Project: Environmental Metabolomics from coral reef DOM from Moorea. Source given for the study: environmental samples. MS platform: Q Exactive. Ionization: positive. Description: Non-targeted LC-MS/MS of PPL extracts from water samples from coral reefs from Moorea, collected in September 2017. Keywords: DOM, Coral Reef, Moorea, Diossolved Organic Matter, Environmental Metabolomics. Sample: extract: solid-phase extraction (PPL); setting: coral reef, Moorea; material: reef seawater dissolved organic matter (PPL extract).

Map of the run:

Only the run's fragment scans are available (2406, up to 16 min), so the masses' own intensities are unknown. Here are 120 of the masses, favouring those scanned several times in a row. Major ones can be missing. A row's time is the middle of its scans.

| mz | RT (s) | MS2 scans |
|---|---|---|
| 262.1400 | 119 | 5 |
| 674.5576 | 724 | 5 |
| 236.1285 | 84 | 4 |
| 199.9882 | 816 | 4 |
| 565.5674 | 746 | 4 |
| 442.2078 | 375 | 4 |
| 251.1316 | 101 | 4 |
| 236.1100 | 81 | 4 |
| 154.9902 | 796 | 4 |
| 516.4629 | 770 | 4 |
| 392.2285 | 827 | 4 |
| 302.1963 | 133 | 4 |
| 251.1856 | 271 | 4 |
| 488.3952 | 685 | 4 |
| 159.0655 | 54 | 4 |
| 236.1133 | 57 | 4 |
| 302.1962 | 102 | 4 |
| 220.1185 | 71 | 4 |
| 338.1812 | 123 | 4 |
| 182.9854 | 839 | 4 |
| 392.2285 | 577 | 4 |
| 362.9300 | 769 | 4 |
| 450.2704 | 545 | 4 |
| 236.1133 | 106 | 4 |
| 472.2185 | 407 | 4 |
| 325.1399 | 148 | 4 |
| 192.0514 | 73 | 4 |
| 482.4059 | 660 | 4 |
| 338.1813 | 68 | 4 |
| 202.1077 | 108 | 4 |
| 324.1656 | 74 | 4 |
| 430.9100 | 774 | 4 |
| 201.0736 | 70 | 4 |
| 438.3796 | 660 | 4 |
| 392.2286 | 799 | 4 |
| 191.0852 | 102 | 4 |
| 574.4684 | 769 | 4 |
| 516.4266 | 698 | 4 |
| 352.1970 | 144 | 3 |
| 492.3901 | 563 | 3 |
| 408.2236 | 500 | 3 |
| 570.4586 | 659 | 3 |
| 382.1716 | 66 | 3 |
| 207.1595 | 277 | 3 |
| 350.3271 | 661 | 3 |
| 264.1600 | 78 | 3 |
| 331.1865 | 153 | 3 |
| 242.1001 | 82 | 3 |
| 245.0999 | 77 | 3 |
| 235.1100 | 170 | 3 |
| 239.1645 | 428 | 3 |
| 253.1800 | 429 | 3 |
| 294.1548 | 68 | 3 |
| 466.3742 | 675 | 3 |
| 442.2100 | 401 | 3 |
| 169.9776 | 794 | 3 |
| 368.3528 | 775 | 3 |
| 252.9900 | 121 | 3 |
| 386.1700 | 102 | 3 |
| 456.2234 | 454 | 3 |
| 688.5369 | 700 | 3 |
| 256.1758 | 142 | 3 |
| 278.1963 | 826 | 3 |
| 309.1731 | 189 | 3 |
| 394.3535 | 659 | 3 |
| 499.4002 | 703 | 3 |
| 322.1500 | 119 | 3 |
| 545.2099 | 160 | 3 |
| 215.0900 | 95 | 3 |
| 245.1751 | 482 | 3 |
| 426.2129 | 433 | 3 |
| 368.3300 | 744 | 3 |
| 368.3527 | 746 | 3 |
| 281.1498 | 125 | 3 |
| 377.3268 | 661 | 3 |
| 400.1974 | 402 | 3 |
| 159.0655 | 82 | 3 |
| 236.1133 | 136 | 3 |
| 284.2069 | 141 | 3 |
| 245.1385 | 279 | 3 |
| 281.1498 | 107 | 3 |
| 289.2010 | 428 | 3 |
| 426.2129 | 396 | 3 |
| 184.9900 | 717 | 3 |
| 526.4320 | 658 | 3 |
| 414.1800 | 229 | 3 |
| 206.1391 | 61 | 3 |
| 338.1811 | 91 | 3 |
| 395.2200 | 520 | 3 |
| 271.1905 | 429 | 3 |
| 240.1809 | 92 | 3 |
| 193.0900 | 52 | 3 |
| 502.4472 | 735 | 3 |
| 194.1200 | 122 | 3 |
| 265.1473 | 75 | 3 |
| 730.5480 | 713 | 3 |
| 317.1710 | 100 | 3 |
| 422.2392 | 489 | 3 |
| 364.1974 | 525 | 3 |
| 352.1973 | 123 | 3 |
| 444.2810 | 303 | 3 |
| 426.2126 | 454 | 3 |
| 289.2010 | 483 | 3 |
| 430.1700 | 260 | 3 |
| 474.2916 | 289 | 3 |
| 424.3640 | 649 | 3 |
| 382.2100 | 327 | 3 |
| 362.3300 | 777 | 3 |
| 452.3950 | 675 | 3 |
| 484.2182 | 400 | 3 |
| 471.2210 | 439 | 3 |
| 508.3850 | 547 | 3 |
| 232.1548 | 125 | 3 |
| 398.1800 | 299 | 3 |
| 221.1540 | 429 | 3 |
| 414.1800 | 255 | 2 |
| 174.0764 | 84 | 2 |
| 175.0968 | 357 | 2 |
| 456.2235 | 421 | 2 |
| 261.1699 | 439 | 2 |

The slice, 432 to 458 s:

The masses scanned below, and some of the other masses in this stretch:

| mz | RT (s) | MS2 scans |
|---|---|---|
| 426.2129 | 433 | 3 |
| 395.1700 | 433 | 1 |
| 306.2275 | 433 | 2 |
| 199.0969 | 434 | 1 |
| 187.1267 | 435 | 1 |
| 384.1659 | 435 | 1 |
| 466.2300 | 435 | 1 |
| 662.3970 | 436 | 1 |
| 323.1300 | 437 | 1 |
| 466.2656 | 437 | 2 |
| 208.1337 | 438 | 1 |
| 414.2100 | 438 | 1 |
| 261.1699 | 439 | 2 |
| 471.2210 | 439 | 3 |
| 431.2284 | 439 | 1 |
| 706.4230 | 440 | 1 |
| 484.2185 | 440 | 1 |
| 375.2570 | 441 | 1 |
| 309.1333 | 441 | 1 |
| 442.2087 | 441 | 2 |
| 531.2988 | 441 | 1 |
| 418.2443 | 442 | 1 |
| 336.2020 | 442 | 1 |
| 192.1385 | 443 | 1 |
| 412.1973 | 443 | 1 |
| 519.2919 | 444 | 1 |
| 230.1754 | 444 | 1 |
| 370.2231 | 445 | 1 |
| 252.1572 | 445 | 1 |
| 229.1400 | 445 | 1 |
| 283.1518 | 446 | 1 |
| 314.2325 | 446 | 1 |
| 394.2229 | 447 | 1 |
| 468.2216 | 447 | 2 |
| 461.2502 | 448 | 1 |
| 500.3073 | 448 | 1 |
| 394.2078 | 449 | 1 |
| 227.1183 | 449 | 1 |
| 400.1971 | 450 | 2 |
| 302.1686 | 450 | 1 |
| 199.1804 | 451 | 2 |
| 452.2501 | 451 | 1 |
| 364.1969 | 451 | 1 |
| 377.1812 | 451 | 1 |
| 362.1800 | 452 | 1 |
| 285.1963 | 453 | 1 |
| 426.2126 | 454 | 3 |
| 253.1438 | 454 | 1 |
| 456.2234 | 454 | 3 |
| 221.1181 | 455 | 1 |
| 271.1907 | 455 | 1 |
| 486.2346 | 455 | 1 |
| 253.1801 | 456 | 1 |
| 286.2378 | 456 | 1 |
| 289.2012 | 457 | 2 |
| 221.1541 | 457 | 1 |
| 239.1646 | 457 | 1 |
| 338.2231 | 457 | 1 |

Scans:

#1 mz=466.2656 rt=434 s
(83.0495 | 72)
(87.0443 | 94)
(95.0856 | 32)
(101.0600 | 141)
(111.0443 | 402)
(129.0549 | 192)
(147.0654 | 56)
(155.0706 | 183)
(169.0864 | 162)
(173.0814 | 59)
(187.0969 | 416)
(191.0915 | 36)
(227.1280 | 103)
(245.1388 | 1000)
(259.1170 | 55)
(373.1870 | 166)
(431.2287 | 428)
Ion C21H40NO10+, likely [M+NH4]+ of C21H36O10; structure open.
Peak formulas, by exact mass:
  431.2287 C21H35O9+ loss of H2O + NH3
  373.1870 C18H29O8+
  245.1388 C12H21O5+
  227.1280 C12H19O4+
  187.0969 C9H15O4+
  173.0814 C8H13O4+
  169.0864 C9H13O3+
  155.0706 C8H11O3+
  147.0654 C6H11O4+
  129.0549 C6H9O3+
  111.0443 C6H7O2+
  101.0600 C5H9O2+
  87.0443 C4H7O2+
  83.0495 C5H7O+

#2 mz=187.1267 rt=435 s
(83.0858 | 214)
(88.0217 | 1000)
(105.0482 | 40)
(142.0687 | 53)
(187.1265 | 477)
Likely 3-cyclohexyl-1,1-dimethylthiourea, CN(C)C(=S)NC1CCCCC1 (C9H18N2S, [M+H]+).
Peak formulas, by exact mass:
  187.1265 precursor
  142.0687 C7H12NS+ loss of C2H7N
  88.0217 C3H6NS+ loss of C6H13N
  83.0858 C6H11+ (*C1CCCCC1)
Candidates for C9H18N2S [M+H]+, with the chance of each:
  3-cyclohexyl-1,1-dimethylthiourea, CN(C)C(=S)NC1CCCCC1, p=0.76
  other, p=0.24

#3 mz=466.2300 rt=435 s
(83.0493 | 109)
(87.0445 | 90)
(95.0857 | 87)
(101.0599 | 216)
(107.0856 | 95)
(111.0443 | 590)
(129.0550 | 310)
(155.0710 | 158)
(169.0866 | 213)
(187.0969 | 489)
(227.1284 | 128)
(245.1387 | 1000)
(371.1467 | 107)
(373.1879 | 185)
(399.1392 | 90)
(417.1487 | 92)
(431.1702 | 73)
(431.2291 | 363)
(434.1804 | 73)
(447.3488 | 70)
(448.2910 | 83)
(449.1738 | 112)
Best ion formula, uncertain: C20H36NO11+.
Peak formulas, by exact mass:
  245.1387 C12H21O5+
  227.1284 C12H19O4+
  187.0969 C9H15O4+
  169.0866 C9H13O3+
  155.0710 C8H11O3+
  129.0550 C6H9O3+
  111.0443 C6H7O2+
  107.0856 C8H11+
  101.0599 C5H9O2+
  95.0857 C7H11+
  87.0445 C4H7O2+
  83.0493 C5H7O+
Candidates for C20H32O11 [M+NH4]+, with the chance of each:
  CC(O)CC(=O)OC(C)CC(=O)OC(C)CC(=O)OC(C)CC(=O)OC(C)CC(=O)O, p=0.36
  other, p=0.64

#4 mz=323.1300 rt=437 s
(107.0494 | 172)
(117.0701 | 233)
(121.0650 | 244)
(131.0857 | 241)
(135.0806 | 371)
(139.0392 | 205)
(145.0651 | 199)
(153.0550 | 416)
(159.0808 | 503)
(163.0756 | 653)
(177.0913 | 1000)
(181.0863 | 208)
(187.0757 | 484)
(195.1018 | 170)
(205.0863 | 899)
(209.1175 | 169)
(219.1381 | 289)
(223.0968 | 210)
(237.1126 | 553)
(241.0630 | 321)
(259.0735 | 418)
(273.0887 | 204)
Likely calcium adduct ion: CaC13H28O4Cl+.

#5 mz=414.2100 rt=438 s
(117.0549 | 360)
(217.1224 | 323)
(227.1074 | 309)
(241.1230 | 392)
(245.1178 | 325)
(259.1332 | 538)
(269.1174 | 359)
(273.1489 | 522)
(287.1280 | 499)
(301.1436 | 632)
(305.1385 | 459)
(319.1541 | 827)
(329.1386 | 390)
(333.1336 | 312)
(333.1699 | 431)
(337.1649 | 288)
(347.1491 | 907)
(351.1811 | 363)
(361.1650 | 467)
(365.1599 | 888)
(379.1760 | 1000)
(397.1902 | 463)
Fragments with one fitting formula: 117.0549 C5H9O3+.

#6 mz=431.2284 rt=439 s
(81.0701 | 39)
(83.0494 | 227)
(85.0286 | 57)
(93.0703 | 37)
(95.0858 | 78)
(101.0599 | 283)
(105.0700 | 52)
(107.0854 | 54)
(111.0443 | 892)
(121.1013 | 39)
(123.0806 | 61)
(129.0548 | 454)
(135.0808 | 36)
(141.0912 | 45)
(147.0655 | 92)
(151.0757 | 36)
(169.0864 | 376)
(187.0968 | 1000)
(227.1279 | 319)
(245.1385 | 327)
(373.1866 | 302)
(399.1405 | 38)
Elutes with scan 1, and the two masses fit one molecule, C21H36O10, as [M+NH4]+ there and [M+H-H2O]+ here. That would make the ion C21H35O9+.
Peak formulas, by exact mass:
  373.1866 C18H29O8+ loss of C3H6O
  245.1385 C12H21O5+
  227.1279 C12H19O4+
  187.0968 C9H15O4+
  169.0864 C9H13O3+
  147.0655 C6H11O4+
  141.0912 C8H13O2+
  129.0548 C6H9O3+
  123.0806 C8H11O+
  111.0443 C6H7O2+
  107.0854 C8H11+
  105.0700 C8H9+
  101.0599 C5H9O2+
  95.0858 C7H11+
  85.0286 C4H5O2+
  83.0494 C5H7O+

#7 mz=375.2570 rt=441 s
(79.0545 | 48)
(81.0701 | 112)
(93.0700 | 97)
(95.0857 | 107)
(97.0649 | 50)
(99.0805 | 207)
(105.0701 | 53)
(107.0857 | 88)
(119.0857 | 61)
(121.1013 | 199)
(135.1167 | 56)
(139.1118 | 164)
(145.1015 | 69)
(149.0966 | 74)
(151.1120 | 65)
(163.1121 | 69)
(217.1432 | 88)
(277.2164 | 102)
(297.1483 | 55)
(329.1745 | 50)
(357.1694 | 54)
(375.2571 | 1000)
Fragments with one fitting formula: 163.1121 C11H15O+, 151.1120 C10H15O+, 149.0966 C10H13O+, 145.1015 C11H13+, 139.1118 C9H15O+, 135.1167 C10H15+, 121.1013 C9H13+, 119.0857 C9H11+, 107.0857 C8H11+, 105.0701 C8H9+, 99.0805 C6H11O+, 97.0649 C6H9O+, 95.0857 C7H11+, 93.0700 C7H9+, 81.0701 C6H9+, 79.0545 C6H7+. Ranked ion formulas (unconfirmed): C20H39O4S+ 0.38.

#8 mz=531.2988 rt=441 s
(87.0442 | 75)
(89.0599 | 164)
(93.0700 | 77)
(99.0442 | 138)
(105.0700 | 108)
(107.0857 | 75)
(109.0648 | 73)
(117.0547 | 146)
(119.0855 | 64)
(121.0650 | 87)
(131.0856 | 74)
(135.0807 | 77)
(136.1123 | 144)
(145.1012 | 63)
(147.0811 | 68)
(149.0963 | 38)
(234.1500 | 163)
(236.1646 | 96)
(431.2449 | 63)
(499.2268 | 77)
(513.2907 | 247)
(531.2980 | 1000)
Fragments with one fitting formula: 149.0963 C10H13O+, 145.1012 C11H13+, 136.1123 C9H14N+, 135.0807 C9H11O+, 131.0856 C10H11+, 121.0650 C8H9O+, 119.0855 C9H11+, 117.0547 C5H9O3+, 109.0648 C7H9O+, 107.0857 C8H11+, 105.0700 C8H9+, 99.0442 C5H7O2+, 93.0700 C7H9+, 89.0599 C4H9O2+, 87.0442 C4H7O2+.

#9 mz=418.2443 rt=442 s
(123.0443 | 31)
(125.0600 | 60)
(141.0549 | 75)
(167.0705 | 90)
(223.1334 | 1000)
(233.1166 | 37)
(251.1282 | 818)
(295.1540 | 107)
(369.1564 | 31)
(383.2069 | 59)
Ion C20H36NO8+, likely [M+NH4]+ of C20H32O8; structure open.
Peak formulas, by exact mass:
  383.2069 C20H31O7+ loss of H2O + NH3
  223.1334 C13H19O3+
  167.0705 C9H11O3+
  141.0549 C7H9O3+
  125.0600 C7H9O2+

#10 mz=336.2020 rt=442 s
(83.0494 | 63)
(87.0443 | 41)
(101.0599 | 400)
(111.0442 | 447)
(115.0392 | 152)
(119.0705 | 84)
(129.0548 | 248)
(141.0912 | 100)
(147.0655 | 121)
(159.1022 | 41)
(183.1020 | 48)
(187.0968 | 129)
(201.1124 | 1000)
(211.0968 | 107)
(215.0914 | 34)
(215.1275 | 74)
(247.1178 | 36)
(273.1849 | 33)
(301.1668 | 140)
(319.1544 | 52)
Best ion formula, uncertain: C15H30NO7+.
Peak formulas, by exact mass:
  215.1275 C11H19O4+
  201.1124 C10H17O4+
  187.0968 C9H15O4+
  183.1020 C10H15O3+
  159.1022 C8H15O3+
  147.0655 C6H11O4+
  141.0912 C8H13O2+
  129.0548 C6H9O3+
  119.0705 C5H11O3+
  115.0392 C5H7O3+
  111.0442 C6H7O2+
  101.0599 C5H9O2+
  87.0443 C4H7O2+
  83.0494 C5H7O+
Candidates for C15H26O7 [M+NH4]+, with the chance of each:
  5-[6-(4-hydroxybutoxy)-6-oxohexanoyl]oxypentanoic acid, O=C(O)CCCCOC(=O)CCCCC(=O)OCCCCO, p=0.15
  4-[5-(6-hydroxyhexanoyloxy)pentanoyloxy]butanoic acid, O=C(O)CCCOC(=O)CCCCOC(=O)CCCCCO, p=0.05
  other, p=0.80

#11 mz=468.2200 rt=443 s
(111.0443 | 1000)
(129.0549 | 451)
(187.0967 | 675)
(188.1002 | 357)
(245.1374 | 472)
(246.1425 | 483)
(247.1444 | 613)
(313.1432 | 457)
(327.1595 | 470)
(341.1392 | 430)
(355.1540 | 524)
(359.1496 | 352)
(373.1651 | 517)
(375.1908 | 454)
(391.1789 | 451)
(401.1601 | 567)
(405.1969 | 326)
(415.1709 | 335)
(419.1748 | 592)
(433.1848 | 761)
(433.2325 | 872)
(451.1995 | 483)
Fragments with one fitting formula: 129.0549 C6H9O3+, 111.0443 C6H7O2+.

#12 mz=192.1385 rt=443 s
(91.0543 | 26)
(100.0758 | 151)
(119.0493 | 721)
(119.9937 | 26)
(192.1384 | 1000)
Tentatively DEET, CCN(CC)C(=O)c1cccc(C)c1 (C12H17NO, [M+H]+). Likely class: Benzene and substituted derivatives.
Peak formulas, by exact mass:
  192.1384 precursor
  119.0493 C8H7O+ loss of C4H11N
  100.0758 C5H10NO+ loss of C7H8
Candidates for C12H17NO [M+H]+, with the chance of each:
  DEET, CCN(CC)C(=O)c1cccc(C)c1, p=0.52
  other, p=0.48

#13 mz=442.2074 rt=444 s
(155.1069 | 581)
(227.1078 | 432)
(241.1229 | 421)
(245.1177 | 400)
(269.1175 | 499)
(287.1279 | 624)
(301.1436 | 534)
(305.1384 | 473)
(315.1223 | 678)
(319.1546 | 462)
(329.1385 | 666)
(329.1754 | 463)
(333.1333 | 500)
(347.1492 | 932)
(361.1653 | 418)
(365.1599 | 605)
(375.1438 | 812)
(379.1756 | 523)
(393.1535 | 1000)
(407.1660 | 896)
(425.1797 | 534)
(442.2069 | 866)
Ion C21H32NO9+, likely [M+NH4]+ of C21H28O9; structure open.
Peak formulas, by exact mass:
  442.2069 precursor
  425.1797 C21H29O9+ loss of NH3
  379.1756 C20H27O7+ loss of CH5NO2
  375.1438 C20H23O7+
  365.1599 C19H25O7+ loss of C2H7NO2
  361.1653 C20H25O6+
  347.1492 C19H23O6+
  333.1333 C18H21O6+
  329.1754 C20H25O4+
  329.1385 C19H21O5+
  319.1546 C18H23O5+
  315.1223 C18H19O5+
  305.1384 C17H21O5+
  301.1436 C18H21O4+
  245.1177 C15H17O3+
  241.1229 C16H17O2+
  227.1078 C15H15O2+
  155.1069 C9H15O2+

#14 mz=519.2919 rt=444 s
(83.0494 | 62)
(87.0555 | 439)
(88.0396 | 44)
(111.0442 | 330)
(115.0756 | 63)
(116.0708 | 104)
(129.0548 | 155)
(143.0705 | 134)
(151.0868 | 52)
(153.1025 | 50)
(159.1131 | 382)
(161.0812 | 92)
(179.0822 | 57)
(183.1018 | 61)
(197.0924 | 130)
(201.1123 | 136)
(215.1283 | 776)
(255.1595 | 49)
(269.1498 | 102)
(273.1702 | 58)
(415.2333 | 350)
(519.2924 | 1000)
Ion C24H43N2O10+, likely [M+H]+ of C24H42N2O10; structure open.
Peak formulas, by exact mass:
  519.2924 precursor
  415.2333 C21H35O8+
  273.1702 C14H25O5+
  269.1498 C13H21N2O4+
  255.1595 C14H23O4+
  215.1283 C11H19O4+
  201.1123 C10H17O4+
  197.0924 C9H13N2O3+
  183.1018 C10H15O3+
  179.0822 C9H11N2O2+
  161.0812 C7H13O4+
  159.1131 C7H15N2O2+
  153.1025 C8H13N2O+
  151.0868 C8H11N2O+
  143.0705 C7H11O3+
  129.0548 C6H9O3+
  116.0708 C5H10NO2+
  115.0756 C6H11O2+
  111.0442 C6H7O2+
  88.0396 C3H6NO2+
  87.0555 C3H7N2O+
  83.0494 C5H7O+

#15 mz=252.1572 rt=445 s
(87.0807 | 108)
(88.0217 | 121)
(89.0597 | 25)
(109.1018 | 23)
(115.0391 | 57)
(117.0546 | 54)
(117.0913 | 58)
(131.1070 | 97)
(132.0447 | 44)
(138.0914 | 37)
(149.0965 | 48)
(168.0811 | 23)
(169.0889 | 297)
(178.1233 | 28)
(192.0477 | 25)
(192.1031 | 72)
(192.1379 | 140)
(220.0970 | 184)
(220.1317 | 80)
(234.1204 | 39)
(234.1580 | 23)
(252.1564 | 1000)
Ion formula C12H23NNaO3+; adduct and structure open. This ion alone may not settle the call.

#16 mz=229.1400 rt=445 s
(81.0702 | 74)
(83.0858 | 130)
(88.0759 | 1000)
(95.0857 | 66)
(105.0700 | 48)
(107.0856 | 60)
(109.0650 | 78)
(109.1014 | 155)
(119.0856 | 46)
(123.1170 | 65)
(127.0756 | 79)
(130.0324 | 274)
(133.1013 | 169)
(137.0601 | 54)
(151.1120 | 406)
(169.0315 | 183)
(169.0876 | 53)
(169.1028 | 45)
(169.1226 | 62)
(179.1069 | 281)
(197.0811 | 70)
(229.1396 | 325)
No confident match or formula.

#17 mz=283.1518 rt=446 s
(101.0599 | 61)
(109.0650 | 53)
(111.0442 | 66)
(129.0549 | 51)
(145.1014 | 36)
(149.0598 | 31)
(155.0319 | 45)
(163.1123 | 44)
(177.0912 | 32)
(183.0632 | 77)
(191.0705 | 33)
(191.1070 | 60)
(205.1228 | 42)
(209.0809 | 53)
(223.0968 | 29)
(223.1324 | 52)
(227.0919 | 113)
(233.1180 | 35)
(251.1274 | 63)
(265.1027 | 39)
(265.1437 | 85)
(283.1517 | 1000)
Fragments with one fitting formula: 145.1014 C11H13+, 129.0549 C6H9O3+, 101.0599 C5H9O2+.

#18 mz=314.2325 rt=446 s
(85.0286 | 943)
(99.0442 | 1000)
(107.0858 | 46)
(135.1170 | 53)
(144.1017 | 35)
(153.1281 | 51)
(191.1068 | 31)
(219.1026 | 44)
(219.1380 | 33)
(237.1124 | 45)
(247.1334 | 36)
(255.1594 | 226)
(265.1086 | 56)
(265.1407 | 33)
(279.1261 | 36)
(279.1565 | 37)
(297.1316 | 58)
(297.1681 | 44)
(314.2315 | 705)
Level 3: CAR 10:1 | C17H31NO4 | [M+H]+.
Peak formulas, by exact mass:
  314.2315 precursor
  255.1594 C14H23O4+ loss of C3H9N
  153.1281 C10H17O+
  135.1170 C10H15+
  107.0858 C8H11+
  99.0442 C5H7O2+
  85.0286 C4H5O2+

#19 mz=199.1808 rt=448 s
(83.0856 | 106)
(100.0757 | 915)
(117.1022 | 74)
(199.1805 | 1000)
Ion C11H23N2O+, likely [M+H]+ of C11H22N2O; structure open.
Peak formulas, by exact mass:
  199.1805 precursor
  117.1022 C5H13N2O+ loss of C6H10
  100.0757 C5H10NO+ loss of C6H13N
  83.0856 C6H11+
Candidates for C11H22N2O [M+H]+, with the chance of each:
  O=CNCCCCNC1CCCCC1 (in silico), p=0.07
  5-(cyclohexylamino)pentanamide, NC(=O)CCCCNC1CCCCC1, p=0.05
  N-[3-(cyclohexylamino)propyl]acetamide, CC(=O)NCCCNC1CCCCC1 (in silico), p=0.04
  other, p=0.84

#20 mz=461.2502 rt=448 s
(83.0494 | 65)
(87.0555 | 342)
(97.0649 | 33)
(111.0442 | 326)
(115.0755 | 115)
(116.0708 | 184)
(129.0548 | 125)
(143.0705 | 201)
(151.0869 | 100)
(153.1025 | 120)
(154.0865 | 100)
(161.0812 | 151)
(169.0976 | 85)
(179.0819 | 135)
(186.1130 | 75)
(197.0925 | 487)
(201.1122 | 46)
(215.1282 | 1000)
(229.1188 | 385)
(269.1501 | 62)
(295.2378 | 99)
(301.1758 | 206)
Ion C21H37N2O9+, likely [M+H]+ of C21H36N2O9; structure open.
Peak formulas, by exact mass:
  301.1758 C14H25N2O5+
  295.2378 C17H31N2O2+
  269.1501 C13H21N2O4+
  229.1188 C10H17N2O4+
  215.1282 C11H19O4+
  201.1122 C10H17O4+
  197.0925 C9H13N2O3+
  186.1130 C9H16NO3+
  179.0819 C9H11N2O2+
  169.0976 C8H13N2O2+
  161.0812 C7H13O4+
  154.0865 C8H12NO2+
  153.1025 C8H13N2O+
  151.0869 C8H11N2O+
  143.0705 C7H11O3+
  129.0548 C6H9O3+
  116.0708 C5H10NO2+
  115.0755 C6H11O2+
  111.0442 C6H7O2+
  87.0555 C3H7N2O+
  83.0494 C5H7O+

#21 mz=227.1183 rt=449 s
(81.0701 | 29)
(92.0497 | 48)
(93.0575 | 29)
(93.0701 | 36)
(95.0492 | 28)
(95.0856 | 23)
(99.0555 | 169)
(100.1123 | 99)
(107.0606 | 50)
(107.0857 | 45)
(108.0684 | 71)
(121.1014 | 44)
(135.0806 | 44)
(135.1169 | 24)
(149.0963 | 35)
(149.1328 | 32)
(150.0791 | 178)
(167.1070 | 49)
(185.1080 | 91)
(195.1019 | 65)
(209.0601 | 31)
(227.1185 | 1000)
Best ion formula, uncertain: C14H15N2O+.
Peak formulas, by exact mass:
  227.1185 precursor
  185.1080 C12H13N2+ loss of C2H2O
  150.0791 C8H10N2O+•
  149.0963 C10H13O+ loss of C4H2N2
  135.0806 C9H11O+ loss of C5H4N2
  108.0684 C6H8N2+•
  107.0857 C8H11+
  107.0606 C6H7N2+
  99.0555 C4H7N2O+
  95.0856 C7H11+
  95.0492 C6H7O+
  93.0701 C7H9+
  93.0575 C6H7N+•
  92.0497 C6H6N+
  81.0701 C6H9+

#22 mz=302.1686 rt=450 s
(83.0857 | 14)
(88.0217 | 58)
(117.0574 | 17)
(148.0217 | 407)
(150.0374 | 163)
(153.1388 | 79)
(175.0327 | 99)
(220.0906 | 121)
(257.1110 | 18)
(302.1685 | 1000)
Ranked ion formulas (unconfirmed): C17H24N3S+ 0.81. Top candidate: [M+H]+ of C17H23N3S. Assuming C17H24N3S+: peaks explained: 257.1110 C15H17N2S+, 220.0906 C11H14N3S+, 175.0327 C9H7N2S+, 153.1388 C9H17N2+, 150.0374 C8H8NS+, 148.0217 C8H6NS+, 88.0217 C3H6NS+.

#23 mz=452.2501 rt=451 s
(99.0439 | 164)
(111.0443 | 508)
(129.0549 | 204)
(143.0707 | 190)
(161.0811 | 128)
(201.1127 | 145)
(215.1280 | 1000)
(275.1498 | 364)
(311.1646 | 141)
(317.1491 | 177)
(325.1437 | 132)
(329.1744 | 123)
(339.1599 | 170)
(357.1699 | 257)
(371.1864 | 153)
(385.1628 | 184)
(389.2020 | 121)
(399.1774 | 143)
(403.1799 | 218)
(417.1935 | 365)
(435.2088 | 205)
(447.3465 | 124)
Ion C20H38NO10+, likely [M+NH4]+ of C20H34O10; structure open. A better scan would help confirm this.
Peak formulas, by exact mass:
  275.1498 C13H23O6+
  215.1280 C11H19O4+
  201.1127 C10H17O4+
  161.0811 C7H13O4+
  143.0707 C7H11O3+
  129.0549 C6H9O3+
  111.0443 C6H7O2+
  99.0439 C5H7O2+

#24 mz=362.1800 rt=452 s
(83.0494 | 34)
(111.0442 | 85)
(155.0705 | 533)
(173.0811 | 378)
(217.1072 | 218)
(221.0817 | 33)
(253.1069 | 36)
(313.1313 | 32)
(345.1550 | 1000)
Tentatively 1,4,11,14-tetraoxacycloicosane-5,10,15,20-tetrone, O=C1CCCCC(=O)OCCOC(=O)CCCCC(=O)OCCO1 (C16H24O8, [M+NH4]+). Likely class: Carboxylic acids and derivatives.
Peak formulas, by exact mass:
  345.1550 C16H25O8+ loss of NH3
  217.1072 C10H17O5+
  173.0811 C8H13O4+
  155.0705 C8H11O3+
  111.0442 C6H7O2+
Candidates for C16H24O8 [M+NH4]+, with the chance of each:
  1,4,11,14-tetraoxacycloicosane-5,10,15,20-tetrone, O=C1CCCCC(=O)OCCOC(=O)CCCCC(=O)OCCO1, p=0.53
  1,6,11,16-tetraoxacycloicosane-2,5,12,15-tetrone, O=C1CCC(=O)OCCCCOC(=O)CCC(=O)OCCCCO1, p=0.03
  other, p=0.44

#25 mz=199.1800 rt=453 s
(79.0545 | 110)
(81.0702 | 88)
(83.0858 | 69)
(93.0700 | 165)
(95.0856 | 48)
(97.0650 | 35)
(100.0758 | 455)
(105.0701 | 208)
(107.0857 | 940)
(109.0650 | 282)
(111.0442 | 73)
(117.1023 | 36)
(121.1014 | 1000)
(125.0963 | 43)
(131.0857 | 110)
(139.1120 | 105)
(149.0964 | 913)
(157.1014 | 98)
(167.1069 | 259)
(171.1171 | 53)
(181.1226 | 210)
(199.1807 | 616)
Ion C11H23N2O+, likely [M+H]+ of C11H22N2O; structure open.
Peak formulas, by exact mass:
  199.1807 precursor
  139.1120 C9H15O+ loss of C2H8N2
  125.0963 C8H13O+ loss of C3H10N2
  121.1014 C9H13+
  109.0650 C7H9O+
  107.0857 C8H11+
  105.0701 C8H9+
  100.0758 C5H10NO+ loss of C6H13N
  95.0856 C7H11+
  93.0700 C7H9+
  83.0858 C6H11+
  81.0702 C6H9+
  79.0545 C6H7+

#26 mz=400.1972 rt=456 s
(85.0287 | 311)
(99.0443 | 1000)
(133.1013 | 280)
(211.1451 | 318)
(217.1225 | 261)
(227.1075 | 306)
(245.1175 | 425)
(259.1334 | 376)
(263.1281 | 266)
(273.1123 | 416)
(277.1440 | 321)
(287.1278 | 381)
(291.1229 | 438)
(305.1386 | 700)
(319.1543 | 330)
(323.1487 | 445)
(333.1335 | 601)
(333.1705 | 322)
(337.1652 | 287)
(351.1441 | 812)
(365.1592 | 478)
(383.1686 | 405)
Ion C19H30NO8+, likely [M+NH4]+ of C19H26O8; structure open.
Peak formulas, by exact mass:
  365.1592 C19H25O7+ loss of H2O + NH3
  351.1441 C18H23O7+
  337.1652 C18H25O6+ loss of CH5NO2
  333.1335 C18H21O6+
  323.1487 C17H23O6+ loss of C2H7NO2
  319.1543 C18H23O5+
  305.1386 C17H21O5+
  291.1229 C16H19O5+
  287.1278 C17H19O4+
  277.1440 C16H21O4+
  273.1123 C16H17O4+
  263.1281 C15H19O4+
  259.1334 C16H19O3+
  217.1225 C14H17O2+
  133.1013 C10H13+
  99.0443 C5H7O2+
  85.0287 C4H5O2+

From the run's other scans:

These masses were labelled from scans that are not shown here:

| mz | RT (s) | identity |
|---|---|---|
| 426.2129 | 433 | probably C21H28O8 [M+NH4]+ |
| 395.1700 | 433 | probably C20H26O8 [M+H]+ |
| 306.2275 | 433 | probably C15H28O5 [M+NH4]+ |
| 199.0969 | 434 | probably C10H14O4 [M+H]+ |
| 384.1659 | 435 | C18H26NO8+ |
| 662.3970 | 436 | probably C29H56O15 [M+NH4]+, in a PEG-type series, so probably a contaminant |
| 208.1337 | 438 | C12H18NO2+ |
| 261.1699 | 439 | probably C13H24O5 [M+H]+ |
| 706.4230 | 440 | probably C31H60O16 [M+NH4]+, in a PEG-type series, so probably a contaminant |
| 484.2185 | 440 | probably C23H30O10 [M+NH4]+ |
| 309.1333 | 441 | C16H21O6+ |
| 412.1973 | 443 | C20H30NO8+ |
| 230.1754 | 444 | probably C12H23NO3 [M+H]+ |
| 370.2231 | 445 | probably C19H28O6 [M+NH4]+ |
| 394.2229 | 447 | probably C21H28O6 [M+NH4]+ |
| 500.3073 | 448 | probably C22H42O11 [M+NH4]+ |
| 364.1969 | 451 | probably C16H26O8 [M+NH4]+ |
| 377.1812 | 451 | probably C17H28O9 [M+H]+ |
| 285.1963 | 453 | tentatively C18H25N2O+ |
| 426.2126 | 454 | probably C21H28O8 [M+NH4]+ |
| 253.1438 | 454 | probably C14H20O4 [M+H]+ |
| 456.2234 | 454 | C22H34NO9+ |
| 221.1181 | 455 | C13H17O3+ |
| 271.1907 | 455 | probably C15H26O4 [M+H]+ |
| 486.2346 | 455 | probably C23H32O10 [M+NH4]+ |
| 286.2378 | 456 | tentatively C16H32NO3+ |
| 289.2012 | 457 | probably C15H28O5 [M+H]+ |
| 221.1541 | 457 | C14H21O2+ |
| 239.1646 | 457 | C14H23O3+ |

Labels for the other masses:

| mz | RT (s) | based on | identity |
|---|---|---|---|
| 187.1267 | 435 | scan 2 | likely 3-cyclohexyl-1,1-dimethylthiourea, C9H18N2S [M+H]+ |
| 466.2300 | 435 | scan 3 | tentatively C20H36NO11+ |
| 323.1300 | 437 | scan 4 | probably a calcium adduct ion |
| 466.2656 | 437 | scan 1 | probably C21H36O10 [M+NH4]+ |
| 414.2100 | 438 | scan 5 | unassigned |
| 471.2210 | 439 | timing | probably [M+Na]+ of the molecule that gives 466.2656 (C21H36O10) |
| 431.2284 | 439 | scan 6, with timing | probably [M+H-H2O]+ of the molecule that gives 466.2656 (C21H36O10) |
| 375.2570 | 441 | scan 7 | unassigned |
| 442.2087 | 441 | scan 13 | probably C21H28O9 [M+NH4]+ |
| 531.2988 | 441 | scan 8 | unassigned |
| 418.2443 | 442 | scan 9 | probably C20H32O8 [M+NH4]+ |
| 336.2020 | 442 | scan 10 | tentatively C15H30NO7+ |
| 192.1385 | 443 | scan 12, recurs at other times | tentatively DEET, C12H17NO [M+H]+ (perhaps background, or a peak's tail) |
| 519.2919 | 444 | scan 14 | probably C24H42N2O10 [M+H]+ |
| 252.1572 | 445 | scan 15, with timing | probably [M+Na]+ of the molecule that gives 230.1754 (C12H23NO3) |
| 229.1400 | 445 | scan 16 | unassigned |
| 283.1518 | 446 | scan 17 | unassigned |
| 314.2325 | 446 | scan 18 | CAR 10:1, C17H31NO4 [M+H]+ |
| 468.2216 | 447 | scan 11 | unassigned |
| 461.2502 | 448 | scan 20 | probably C21H36N2O9 [M+H]+ |
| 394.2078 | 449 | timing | probably [M+NH4]+ of the molecule that gives 377.1812 (C17H28O9) |
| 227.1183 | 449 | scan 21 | tentatively C14H15N2O+ |
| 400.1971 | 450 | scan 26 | probably C19H26O8 [M+NH4]+ |
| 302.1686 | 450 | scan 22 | unassigned |
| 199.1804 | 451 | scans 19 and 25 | probably C11H22N2O [M+H]+ |
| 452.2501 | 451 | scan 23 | probably C20H34O10 [M+NH4]+ |
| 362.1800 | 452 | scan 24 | tentatively 1,4,11,14-tetraoxacycloicosane-5,10,15,20-tetrone, C16H24O8 [M+NH4]+, usually a lab contaminant |
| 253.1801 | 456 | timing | probably [M+H-2H2O]+ of the molecule that gives 289.2012 (C15H28O5) |
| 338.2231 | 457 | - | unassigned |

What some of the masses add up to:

- At 437 s, 3 masses probably come from one molecule, C21H36O10: 466.2656 [M+NH4]+, 471.2210 [M+Na]+ and 431.2284 [M+H-H2O]+.
- At 444 s, 2 masses probably come from one molecule, C12H23NO3: 230.1754 [M+H]+ and 252.1572 [M+Na]+.
- At 451 s, 2 masses probably come from one molecule, C17H28O9: 377.1812 [M+H]+ and 394.2078 [M+NH4]+.
- At 457 s, 2 masses probably come from one molecule, C15H28O5: 289.2012 [M+H]+ and 253.1801 [M+H-2H2O]+.